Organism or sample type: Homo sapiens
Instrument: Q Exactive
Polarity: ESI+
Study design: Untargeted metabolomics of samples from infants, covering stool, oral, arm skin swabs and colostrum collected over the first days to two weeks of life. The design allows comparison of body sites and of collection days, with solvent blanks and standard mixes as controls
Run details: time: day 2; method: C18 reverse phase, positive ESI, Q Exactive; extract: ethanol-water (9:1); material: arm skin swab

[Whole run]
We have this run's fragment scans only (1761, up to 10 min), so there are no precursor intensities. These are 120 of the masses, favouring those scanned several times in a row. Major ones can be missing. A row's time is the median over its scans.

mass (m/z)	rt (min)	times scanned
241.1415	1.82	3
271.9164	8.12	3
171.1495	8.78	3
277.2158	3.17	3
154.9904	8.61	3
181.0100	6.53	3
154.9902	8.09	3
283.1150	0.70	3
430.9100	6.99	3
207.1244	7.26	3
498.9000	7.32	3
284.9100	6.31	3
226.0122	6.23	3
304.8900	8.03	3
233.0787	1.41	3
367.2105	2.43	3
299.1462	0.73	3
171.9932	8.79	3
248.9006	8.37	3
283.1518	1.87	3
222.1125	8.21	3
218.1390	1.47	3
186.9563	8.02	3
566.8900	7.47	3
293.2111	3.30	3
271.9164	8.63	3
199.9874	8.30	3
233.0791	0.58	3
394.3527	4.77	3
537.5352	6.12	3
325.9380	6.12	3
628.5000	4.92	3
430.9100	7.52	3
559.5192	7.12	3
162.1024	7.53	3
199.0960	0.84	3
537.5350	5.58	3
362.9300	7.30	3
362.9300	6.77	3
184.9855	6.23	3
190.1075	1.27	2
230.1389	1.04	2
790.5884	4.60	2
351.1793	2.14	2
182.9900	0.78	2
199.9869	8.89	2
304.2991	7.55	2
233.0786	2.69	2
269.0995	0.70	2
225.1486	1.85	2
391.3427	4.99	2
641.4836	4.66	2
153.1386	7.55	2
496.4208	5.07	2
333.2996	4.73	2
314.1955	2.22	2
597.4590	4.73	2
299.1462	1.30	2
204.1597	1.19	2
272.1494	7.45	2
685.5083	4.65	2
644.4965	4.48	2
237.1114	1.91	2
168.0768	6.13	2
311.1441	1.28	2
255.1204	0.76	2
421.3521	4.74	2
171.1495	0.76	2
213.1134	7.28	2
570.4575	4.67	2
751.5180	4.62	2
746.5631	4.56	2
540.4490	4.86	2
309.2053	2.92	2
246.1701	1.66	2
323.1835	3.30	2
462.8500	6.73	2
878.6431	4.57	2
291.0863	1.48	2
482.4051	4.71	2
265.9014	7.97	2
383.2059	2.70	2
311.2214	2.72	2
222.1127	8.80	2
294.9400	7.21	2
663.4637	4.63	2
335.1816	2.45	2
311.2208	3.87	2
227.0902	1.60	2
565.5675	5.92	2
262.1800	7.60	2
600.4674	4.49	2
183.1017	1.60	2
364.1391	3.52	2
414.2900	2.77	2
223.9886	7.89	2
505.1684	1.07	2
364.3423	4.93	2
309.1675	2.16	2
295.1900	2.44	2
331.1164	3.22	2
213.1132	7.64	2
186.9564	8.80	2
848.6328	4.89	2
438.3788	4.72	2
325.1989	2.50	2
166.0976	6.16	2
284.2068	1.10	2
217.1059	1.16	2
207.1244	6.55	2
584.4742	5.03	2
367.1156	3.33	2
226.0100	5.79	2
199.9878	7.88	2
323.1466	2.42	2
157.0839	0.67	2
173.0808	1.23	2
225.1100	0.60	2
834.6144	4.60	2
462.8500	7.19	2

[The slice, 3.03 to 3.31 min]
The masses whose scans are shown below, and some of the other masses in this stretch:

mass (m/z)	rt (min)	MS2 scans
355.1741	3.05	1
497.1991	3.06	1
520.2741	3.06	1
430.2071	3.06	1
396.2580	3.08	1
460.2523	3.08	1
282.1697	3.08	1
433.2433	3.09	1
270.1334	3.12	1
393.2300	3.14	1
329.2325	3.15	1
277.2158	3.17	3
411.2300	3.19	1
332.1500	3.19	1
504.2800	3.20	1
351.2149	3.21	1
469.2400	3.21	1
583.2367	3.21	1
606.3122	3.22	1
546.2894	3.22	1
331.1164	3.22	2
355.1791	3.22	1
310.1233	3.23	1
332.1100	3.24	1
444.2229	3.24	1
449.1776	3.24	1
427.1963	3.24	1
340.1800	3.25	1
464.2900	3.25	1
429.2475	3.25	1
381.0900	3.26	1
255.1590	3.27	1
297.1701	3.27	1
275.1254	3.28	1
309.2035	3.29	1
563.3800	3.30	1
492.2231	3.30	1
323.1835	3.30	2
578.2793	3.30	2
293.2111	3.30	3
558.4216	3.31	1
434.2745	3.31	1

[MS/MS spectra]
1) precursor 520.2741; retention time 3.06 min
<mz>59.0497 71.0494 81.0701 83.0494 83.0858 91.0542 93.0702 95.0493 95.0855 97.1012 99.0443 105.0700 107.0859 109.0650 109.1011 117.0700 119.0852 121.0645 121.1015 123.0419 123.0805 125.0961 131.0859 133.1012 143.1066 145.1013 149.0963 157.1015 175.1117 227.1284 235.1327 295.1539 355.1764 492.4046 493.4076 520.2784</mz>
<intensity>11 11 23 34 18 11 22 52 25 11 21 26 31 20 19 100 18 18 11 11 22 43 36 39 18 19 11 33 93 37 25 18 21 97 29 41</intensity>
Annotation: Fragments with one fitting formula: 157.1015 C12H13+, 145.1013 C11H13+, 133.1012 C10H13+, 131.0859 C10H11+, 121.1015 C9H13+, 119.0852 C9H11+, 117.0700 C9H9+, 109.1011 C8H13+, 107.0859 C8H11+, 105.0700 C8H9+, 97.1012 C7H13+, 95.0855 C7H11+, 93.0702 C7H9+, 91.0542 C7H7+, 83.0858 C6H11+, 81.0701 C6H9+, 59.0497 C3H7O+.

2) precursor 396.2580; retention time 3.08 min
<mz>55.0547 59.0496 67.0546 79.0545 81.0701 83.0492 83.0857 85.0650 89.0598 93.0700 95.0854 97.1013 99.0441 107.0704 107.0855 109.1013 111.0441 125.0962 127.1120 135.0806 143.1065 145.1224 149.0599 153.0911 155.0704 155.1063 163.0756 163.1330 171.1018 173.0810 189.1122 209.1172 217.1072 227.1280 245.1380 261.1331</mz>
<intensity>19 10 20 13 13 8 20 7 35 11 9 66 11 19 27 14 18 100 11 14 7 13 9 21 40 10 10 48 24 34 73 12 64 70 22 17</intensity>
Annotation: Ion C18H38NO8+, likely [M+NH4]+ of C18H34O8; structure open. A better scan would help confirm this. Estimated probability 0.75.
Structure candidates for C18H34O8 [M+NH4]+, most likely first:
7% CCCCOCCOCCOCCOCCOC(=O)CCCCC(=O)O
6% CCCCOCCOCCOC(=O)CCCCC(=O)OCCOCCO (in silico)
87% other
Assigned peaks:
55.0547 = C4H7+
59.0496 = C3H7O+
67.0546 = C5H7+
79.0545 = C6H7+
81.0701 = C6H9+
83.0492 = C5H7O+
83.0857 = C6H11+
85.0650 = C5H9O+
89.0598 = C4H9O2+
93.0700 = C7H9+
95.0854 = C7H11+
97.1013 = C7H13+
99.0441 = C5H7O2+
107.0704 = C4H11O3+
107.0855 = C8H11+
109.1013 = C8H13+
111.0441 = C6H7O2+
125.0962 = C8H13O+
127.1120 = C8H15O+
135.0806 = C9H11O+
143.1065 = C8H15O2+
145.1224 = C8H17O2+
149.0599 = C9H9O2+
153.0911 = C9H13O2+
155.0704 = C8H11O3+
155.1063 = C9H15O2+
163.0756 = C10H11O2+
163.1330 = C8H19O3+
171.1018 = C9H15O3+
173.0810 = C8H13O4+
189.1122 = C9H17O4+
209.1172 = C12H17O3+
217.1072 = C10H17O5+

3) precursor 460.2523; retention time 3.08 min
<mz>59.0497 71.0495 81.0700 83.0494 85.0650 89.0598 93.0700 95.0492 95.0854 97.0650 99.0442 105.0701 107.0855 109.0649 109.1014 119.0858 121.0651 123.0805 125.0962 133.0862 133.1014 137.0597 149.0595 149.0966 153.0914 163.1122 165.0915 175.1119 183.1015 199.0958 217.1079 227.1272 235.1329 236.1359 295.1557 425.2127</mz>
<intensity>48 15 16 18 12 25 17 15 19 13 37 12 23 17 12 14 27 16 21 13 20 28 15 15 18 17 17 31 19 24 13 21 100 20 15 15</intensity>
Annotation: Tentative composition C22H38NO9+. Estimated probability 0.78.
Assigned peaks:
59.0497 = C3H7O+
71.0495 = C4H7O+
81.0700 = C6H9+
83.0494 = C5H7O+
85.0650 = C5H9O+
89.0598 = C4H9O2+
93.0700 = C7H9+
95.0492 = C6H7O+
95.0854 = C7H11+
97.0650 = C6H9O+
99.0442 = C5H7O2+
105.0701 = C8H9+
107.0855 = C8H11+
109.0649 = C7H9O+
109.1014 = C8H13+
119.0858 = C9H11+
121.0651 = C8H9O+
123.0805 = C8H11O+
125.0962 = C8H13O+
133.0862 = C6H13O3+
133.1014 = C10H13+
137.0597 = C8H9O2+
149.0595 = C9H9O2+
149.0966 = C10H13O+
153.0914 = C9H13O2+
163.1122 = C11H15O+
165.0915 = C10H13O2+
175.1119 = C12H15O+
183.1015 = C10H15O3+
199.0958 = C10H15O4+
217.1079 = C10H17O5+
227.1272 = C12H19O4+
235.1329 = C14H19O3+
295.1557 = C16H23O5+

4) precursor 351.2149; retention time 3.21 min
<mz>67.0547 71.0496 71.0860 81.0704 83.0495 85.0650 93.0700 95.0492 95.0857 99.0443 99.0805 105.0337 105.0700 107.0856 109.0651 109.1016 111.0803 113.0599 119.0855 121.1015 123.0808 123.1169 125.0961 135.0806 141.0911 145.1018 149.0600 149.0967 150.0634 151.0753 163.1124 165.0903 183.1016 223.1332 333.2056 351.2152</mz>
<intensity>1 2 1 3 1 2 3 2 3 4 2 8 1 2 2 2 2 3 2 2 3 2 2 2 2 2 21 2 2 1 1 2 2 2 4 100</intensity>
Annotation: Ion C20H31O5+, likely [M+H]+ of C20H30O5; structure open. A better scan would help confirm this. Estimated probability 0.74.
Assigned peaks:
67.0547 = C5H7+
71.0496 = C4H7O+
71.0860 = C5H11+
81.0704 = C6H9+
83.0495 = C5H7O+
85.0650 = C5H9O+
93.0700 = C7H9+
95.0492 = C6H7O+
95.0857 = C7H11+
99.0443 = C5H7O2+
99.0805 = C6H11O+
105.0337 = C7H5O+
105.0700 = C8H9+
107.0856 = C8H11+
109.0651 = C7H9O+
109.1016 = C8H13+
111.0803 = C7H11O+
113.0599 = C6H9O2+
119.0855 = C9H11+
121.1015 = C9H13+
123.0808 = C8H11O+
123.1169 = C9H15+
125.0961 = C8H13O+
135.0806 = C9H11O+
141.0911 = C8H13O2+
145.1018 = C11H13+
149.0600 = C9H9O2+
149.0967 = C10H13O+
151.0753 = C9H11O2+
163.1124 = C11H15O+
165.0903 = C10H13O2+
183.1016 = C10H15O3+
223.1332 = C13H19O3+
333.2056 = C20H29O4+ (H2O lost)
351.2152 = C20H31O5+ (precursor)

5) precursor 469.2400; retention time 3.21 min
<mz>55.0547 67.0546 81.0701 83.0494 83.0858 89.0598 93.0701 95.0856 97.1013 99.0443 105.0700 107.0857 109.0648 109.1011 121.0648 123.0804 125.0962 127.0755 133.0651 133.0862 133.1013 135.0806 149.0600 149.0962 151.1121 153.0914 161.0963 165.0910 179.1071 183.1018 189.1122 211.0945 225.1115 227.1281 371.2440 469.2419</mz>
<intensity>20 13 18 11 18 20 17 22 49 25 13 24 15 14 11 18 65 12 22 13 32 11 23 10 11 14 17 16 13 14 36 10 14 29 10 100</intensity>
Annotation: Ion C22H38NaO9+, likely [M+Na]+ of C22H38O9; structure open. A better scan would help confirm this. Estimated probability 0.85.
Assigned peaks:
55.0547 = C4H7+
67.0546 = C5H7+
81.0701 = C6H9+
83.0494 = C5H7O+
83.0858 = C6H11+
89.0598 = C4H9O2+
93.0701 = C7H9+
95.0856 = C7H11+
97.1013 = C7H13+
99.0443 = C5H7O2+
105.0700 = C8H9+
107.0857 = C8H11+
109.0648 = C7H9O+
109.1011 = C8H13+
121.0648 = C8H9O+
123.0804 = C8H11O+
125.0962 = C8H13O+
127.0755 = C7H11O2+
133.0651 = C9H9O+
133.0862 = C6H13O3+
133.1013 = C10H13+
135.0806 = C9H11O+
149.0600 = C9H9O2+
149.0962 = C10H13O+
151.1121 = C10H15O+
153.0914 = C9H13O2+
161.0963 = C11H13O+
165.0910 = C10H13O2+
179.1071 = C11H15O2+
183.1018 = C10H15O3+
189.1122 = C9H17O4+
211.0945 = C9H16NaO4+
225.1115 = C12H17O4+
227.1281 = C12H19O4+
371.2440 = C20H35O6+ (C2H3NaO3 lost)
469.2419 = C22H38NaO9+ (precursor)

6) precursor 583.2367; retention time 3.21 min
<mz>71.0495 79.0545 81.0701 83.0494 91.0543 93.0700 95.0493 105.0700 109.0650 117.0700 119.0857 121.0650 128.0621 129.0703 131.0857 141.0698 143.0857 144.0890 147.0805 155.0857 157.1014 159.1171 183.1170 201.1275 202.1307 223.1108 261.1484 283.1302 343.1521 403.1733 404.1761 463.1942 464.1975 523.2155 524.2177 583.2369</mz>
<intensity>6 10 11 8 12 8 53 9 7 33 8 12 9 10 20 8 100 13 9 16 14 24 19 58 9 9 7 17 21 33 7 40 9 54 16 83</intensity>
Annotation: Tentative composition C26H40NaO13+. Estimated probability 0.74.
Assigned peaks:
71.0495 = C4H7O+
79.0545 = C6H7+
81.0701 = C6H9+
83.0494 = C5H7O+
91.0543 = C7H7+
93.0700 = C7H9+
95.0493 = C6H7O+
105.0700 = C8H9+
109.0650 = C7H9O+
117.0700 = C9H9+
119.0857 = C9H11+
121.0650 = C8H9O+
129.0703 = C10H9+
131.0857 = C10H11+
141.0698 = C11H9+
143.0857 = C11H11+
147.0805 = C10H11O+
155.0857 = C12H11+
157.1014 = C12H13+
159.1171 = C12H15+
183.1170 = C14H15+
201.1275 = C14H17O+
261.1484 = C16H21O3+
283.1302 = C16H20NaO3+
343.1521 = C18H24NaO5+
403.1733 = C20H28NaO7+
523.2155 = C24H36NaO11+ (C2H4O2 lost)
583.2369 = C26H40NaO13+ (precursor)

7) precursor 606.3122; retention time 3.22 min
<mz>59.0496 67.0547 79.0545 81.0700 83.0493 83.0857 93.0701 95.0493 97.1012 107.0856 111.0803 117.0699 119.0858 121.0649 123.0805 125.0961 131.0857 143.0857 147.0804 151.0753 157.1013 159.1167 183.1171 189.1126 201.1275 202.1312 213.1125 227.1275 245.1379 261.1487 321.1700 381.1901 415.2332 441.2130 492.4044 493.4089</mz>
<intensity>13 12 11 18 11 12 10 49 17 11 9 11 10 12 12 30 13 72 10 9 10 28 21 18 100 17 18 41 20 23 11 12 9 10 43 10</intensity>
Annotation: Fragments with one fitting formula: 159.1167 C12H15+, 157.1013 C12H13+, 143.0857 C11H11+, 131.0857 C10H11+, 119.0858 C9H11+, 117.0699 C9H9+, 107.0856 C8H11+, 97.1012 C7H13+, 93.0701 C7H9+, 83.0857 C6H11+, 81.0700 C6H9+, 79.0545 C6H7+, 67.0547 C5H7+, 59.0496 C3H7O+. Candidate ion formulas, none certain: C28H48NO13+ 0.34.

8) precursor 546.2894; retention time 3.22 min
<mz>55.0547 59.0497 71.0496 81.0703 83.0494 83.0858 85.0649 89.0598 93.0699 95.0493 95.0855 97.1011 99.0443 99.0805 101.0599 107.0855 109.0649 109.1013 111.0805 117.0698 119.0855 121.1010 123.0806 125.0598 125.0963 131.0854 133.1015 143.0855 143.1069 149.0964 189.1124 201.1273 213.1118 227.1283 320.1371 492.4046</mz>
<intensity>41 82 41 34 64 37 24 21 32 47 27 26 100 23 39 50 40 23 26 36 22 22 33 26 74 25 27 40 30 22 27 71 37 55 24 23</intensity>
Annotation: Tentative composition C24H45NNaO11+. Another ion of the same compound would help confirm this. Estimated probability 0.59.
Assigned peaks:
55.0547 = C4H7+
59.0497 = C3H7O+
71.0496 = C4H7O+
81.0703 = C6H9+
83.0494 = C5H7O+
83.0858 = C6H11+
85.0649 = C5H9O+
89.0598 = C4H9O2+
93.0699 = C7H9+
95.0493 = C6H7O+
95.0855 = C7H11+
97.1011 = C7H13+
99.0443 = C5H7O2+
99.0805 = C6H11O+
101.0599 = C5H9O2+
107.0855 = C8H11+
109.0649 = C7H9O+
109.1013 = C8H13+
111.0805 = C7H11O+
117.0698 = C9H9+
119.0855 = C9H11+
121.1010 = C9H13+
123.0806 = C8H11O+
125.0598 = C7H9O2+
125.0963 = C8H13O+
131.0854 = C10H11+
133.1015 = C10H13+
143.0855 = C11H11+
143.1069 = C8H15O2+
149.0964 = C10H13O+
189.1124 = C9H17O4+
201.1273 = C14H17O+
213.1118 = C11H17O4+
227.1283 = C12H19O4+

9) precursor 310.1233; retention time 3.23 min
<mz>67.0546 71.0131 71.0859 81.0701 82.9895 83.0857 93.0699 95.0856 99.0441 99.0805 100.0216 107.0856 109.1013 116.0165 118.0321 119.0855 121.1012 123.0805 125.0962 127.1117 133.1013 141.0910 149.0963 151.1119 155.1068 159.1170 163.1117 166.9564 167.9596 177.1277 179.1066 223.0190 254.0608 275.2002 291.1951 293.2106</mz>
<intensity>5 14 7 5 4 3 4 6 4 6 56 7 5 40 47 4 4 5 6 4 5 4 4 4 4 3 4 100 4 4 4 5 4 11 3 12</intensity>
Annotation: Ion C12H25NO4PS+, likely [M+H]+ of C12H24NO4PS; structure open. A better scan would help confirm this. Estimated probability 0.75.
Assigned peaks:
67.0546 = C5H7+
71.0859 = C5H11+
81.0701 = C6H9+
93.0699 = C7H9+
95.0856 = C7H11+
99.0805 = C6H11O+
100.0216 = C4H6NS+
107.0856 = C8H11+
109.1013 = C8H13+
116.0165 = C4H6NOS+
118.0321 = C4H8NOS+
119.0855 = C9H11+
121.1012 = C9H13+
123.0805 = C8H11O+
125.0962 = C8H13O+
127.1117 = C8H15O+
133.1013 = C10H13+
166.9564 = C3H4O4PS+
223.0190 = C7H12O4PS+ (C5H13N lost)

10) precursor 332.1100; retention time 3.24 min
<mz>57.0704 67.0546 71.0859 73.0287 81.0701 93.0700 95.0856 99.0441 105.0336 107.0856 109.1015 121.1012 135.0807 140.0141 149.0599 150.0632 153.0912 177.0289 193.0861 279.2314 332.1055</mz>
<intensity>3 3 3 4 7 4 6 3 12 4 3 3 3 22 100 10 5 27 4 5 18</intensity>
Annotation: Fragments with one fitting formula: 95.0856 C7H11+, 81.0701 C6H9+.

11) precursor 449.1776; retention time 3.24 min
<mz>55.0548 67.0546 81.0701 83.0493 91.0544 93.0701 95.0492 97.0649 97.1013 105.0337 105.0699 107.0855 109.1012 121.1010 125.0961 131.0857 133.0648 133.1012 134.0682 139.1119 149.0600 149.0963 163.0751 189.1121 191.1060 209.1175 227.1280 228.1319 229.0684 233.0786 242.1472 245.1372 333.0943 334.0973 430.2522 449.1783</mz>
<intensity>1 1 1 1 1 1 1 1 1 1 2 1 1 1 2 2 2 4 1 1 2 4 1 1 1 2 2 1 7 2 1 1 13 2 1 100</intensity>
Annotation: Tentative composition C21H30NaO9+. Another ion of the same compound would help confirm this. Estimated probability 0.69.
Assigned peaks:
55.0548 = C4H7+
67.0546 = C5H7+
81.0701 = C6H9+
83.0493 = C5H7O+
91.0544 = C7H7+
93.0701 = C7H9+
95.0492 = C6H7O+
97.0649 = C6H9O+
97.1013 = C7H13+
105.0337 = C7H5O+
105.0699 = C8H9+
107.0855 = C8H11+
109.1012 = C8H13+
121.1010 = C9H13+
125.0961 = C8H13O+
131.0857 = C10H11+
133.0648 = C9H9O+
133.1012 = C10H13+
139.1119 = C9H15O+
149.0600 = C9H9O2+
149.0963 = C10H13O+
163.0751 = C10H11O2+
189.1121 = C9H17O4+
191.1060 = C12H15O2+
209.1175 = C12H17O3+
227.1280 = C12H19O4+
229.0684 = C8H14NaO6+
233.0786 = C11H14NaO4+
333.0943 = C15H18NaO7+
449.1783 = C21H30NaO9+ (precursor)

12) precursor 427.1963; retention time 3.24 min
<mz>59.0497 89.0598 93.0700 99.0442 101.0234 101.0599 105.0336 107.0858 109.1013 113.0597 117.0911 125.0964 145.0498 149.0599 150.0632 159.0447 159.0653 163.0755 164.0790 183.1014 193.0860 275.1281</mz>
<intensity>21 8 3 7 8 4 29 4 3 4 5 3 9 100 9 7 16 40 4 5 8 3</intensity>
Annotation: Candidate ion formulas, none certain: C21H31O9+ 0.59. If right, neutral C21H30O9, [M+H]+. If C21H31O9+: fragment formulas: 193.0860 C11H13O3+, 183.1014 C10H15O3+, 163.0755 C10H11O2+, 159.0653 C7H11O4+, 159.0447 C10H7O2+, 149.0599 C9H9O2+, 145.0498 C6H9O4+, 117.0911 C6H13O2+, 113.0597 C6H9O2+, 105.0336 C7H5O+, 101.0234 C4H5O3+, 99.0442 C5H7O2+, 89.0598 C4H9O2+, 59.0497 C3H7O+.

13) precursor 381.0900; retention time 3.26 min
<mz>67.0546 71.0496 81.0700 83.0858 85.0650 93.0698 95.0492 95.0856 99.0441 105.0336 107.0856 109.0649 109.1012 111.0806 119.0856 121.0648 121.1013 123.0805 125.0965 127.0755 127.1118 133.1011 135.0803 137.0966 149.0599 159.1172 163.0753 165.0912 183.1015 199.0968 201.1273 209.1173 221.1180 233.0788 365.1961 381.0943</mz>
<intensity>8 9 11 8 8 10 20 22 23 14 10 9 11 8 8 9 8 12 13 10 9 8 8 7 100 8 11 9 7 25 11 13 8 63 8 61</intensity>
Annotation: Fragments with one fitting formula: 159.1172 C12H15+, 137.0966 C9H13O+, 133.1011 C10H13+, 125.0965 C8H13O+, 121.1013 C9H13+, 119.0856 C9H11+, 109.1012 C8H13+, 107.0856 C8H11+, 95.0856 C7H11+, 93.0698 C7H9+, 83.0858 C6H11+, 81.0700 C6H9+, 71.0496 C4H7O+, 67.0546 C5H7+.

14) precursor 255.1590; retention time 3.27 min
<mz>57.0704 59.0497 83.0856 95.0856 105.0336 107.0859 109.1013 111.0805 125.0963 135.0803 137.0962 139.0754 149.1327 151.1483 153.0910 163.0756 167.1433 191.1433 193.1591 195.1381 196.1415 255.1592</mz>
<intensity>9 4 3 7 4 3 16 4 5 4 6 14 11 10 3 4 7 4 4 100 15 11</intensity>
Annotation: Ion C14H23O4+, likely [M+H]+ of C14H22O4; structure open. Estimated probability 0.89.
Assigned peaks:
57.0704 = C4H9+
95.0856 = C7H11+
109.1013 = C8H13+
125.0963 = C8H13O+
137.0962 = C9H13O+
139.0754 = C8H11O2+
149.1327 = C11H17+
151.1483 = C11H19+
167.1433 = C11H19O+ (C3H4O3 lost)
193.1591 = C13H21O+ (CH2O3 lost)
195.1381 = C12H19O2+ (C2H4O2 lost)
255.1592 = C14H23O4+ (precursor)

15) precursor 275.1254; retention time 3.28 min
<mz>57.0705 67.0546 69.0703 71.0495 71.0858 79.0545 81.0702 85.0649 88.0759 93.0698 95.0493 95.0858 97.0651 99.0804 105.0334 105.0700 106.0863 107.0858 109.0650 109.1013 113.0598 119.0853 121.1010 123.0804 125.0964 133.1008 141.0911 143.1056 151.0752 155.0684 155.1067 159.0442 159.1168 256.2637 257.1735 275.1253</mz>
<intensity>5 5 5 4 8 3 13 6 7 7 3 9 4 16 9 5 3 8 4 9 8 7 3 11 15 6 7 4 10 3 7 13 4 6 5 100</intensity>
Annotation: Ion C14H20NaO4+, likely [M+Na]+ of C14H20O4; structure open. Estimated probability 0.89.
Assigned peaks:
57.0705 = C4H9+
67.0546 = C5H7+
69.0703 = C5H9+
71.0495 = C4H7O+
71.0858 = C5H11+
79.0545 = C6H7+
81.0702 = C6H9+
85.0649 = C5H9O+
93.0698 = C7H9+
95.0493 = C6H7O+
95.0858 = C7H11+
97.0651 = C6H9O+
99.0804 = C6H11O+
105.0334 = C7H5O+
105.0700 = C8H9+
107.0858 = C8H11+
109.0650 = C7H9O+
109.1013 = C8H13+
113.0598 = C6H9O2+
119.0853 = C9H11+
121.1010 = C9H13+
123.0804 = C8H11O+
125.0964 = C8H13O+
133.1008 = C10H13+
141.0911 = C8H13O2+
151.0752 = C9H11O2+
155.0684 = C6H12NaO3+
155.1067 = C9H15O2+
159.1168 = C12H15+
275.1253 = C14H20NaO4+ (precursor)

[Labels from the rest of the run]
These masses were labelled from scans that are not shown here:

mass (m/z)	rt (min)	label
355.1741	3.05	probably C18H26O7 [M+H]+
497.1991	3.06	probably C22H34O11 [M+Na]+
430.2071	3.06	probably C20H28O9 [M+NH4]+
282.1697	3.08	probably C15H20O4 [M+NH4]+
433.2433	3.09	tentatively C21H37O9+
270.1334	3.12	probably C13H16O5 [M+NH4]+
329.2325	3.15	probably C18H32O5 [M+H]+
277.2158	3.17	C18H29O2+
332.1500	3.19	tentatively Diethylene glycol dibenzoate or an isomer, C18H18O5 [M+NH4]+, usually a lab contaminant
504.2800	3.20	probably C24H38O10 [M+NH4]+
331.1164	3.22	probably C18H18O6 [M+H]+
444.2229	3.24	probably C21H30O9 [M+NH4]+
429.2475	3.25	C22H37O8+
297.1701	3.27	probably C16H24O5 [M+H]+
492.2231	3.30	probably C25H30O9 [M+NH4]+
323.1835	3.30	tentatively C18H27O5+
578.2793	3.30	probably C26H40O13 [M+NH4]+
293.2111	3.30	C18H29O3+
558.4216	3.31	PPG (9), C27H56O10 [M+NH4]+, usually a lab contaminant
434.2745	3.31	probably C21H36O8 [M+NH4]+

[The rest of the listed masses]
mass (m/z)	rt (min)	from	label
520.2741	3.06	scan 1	unassigned
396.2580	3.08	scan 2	probably C18H34O8 [M+NH4]+
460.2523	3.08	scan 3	tentatively C22H38NO9+
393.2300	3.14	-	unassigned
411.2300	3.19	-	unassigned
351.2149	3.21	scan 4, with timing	probably C20H30O5 [M+H]+, though it may just be [M+Na]+ of the molecule that gives 329.2325 (C18H32O5)
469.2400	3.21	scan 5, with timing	probably C22H38O9 [M+Na]+, though it may just be [M+H-H2O]+ of the molecule that gives 504.2800 (C24H38O10)
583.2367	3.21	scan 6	tentatively C26H40NaO13+
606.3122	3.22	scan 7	unassigned
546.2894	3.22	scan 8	tentatively C24H45NNaO11+
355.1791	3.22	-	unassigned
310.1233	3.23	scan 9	probably C12H24NO4PS [M+H]+
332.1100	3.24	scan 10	unassigned
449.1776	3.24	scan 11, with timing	probably [M+Na]+ of the molecule that gives 444.2229 (C21H30O9)
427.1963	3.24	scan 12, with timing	probably [M+H]+ of the molecule that gives 444.2229 (C21H30O9)
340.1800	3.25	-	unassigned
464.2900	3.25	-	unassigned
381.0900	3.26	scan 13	unassigned
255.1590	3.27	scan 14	probably C14H22O4 [M+H]+
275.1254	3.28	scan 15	probably C14H20O4 [M+Na]+
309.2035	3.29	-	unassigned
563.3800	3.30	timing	probably [M+Na]+ of the molecule that gives 558.4216 (PPG (9)), usually a lab contaminant

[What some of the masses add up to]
- At 3.24 min, 3 masses probably come from one molecule, C21H30O9: 444.2229 [M+NH4]+, 427.1963 [M+H]+ and 449.1776 [M+Na]+.
- At 3.31 min, 2 masses probably come from one molecule, PPG (9) (C27H56O10), usually a lab contaminant: 558.4216 [M+NH4]+ and 563.3800 [M+Na]+.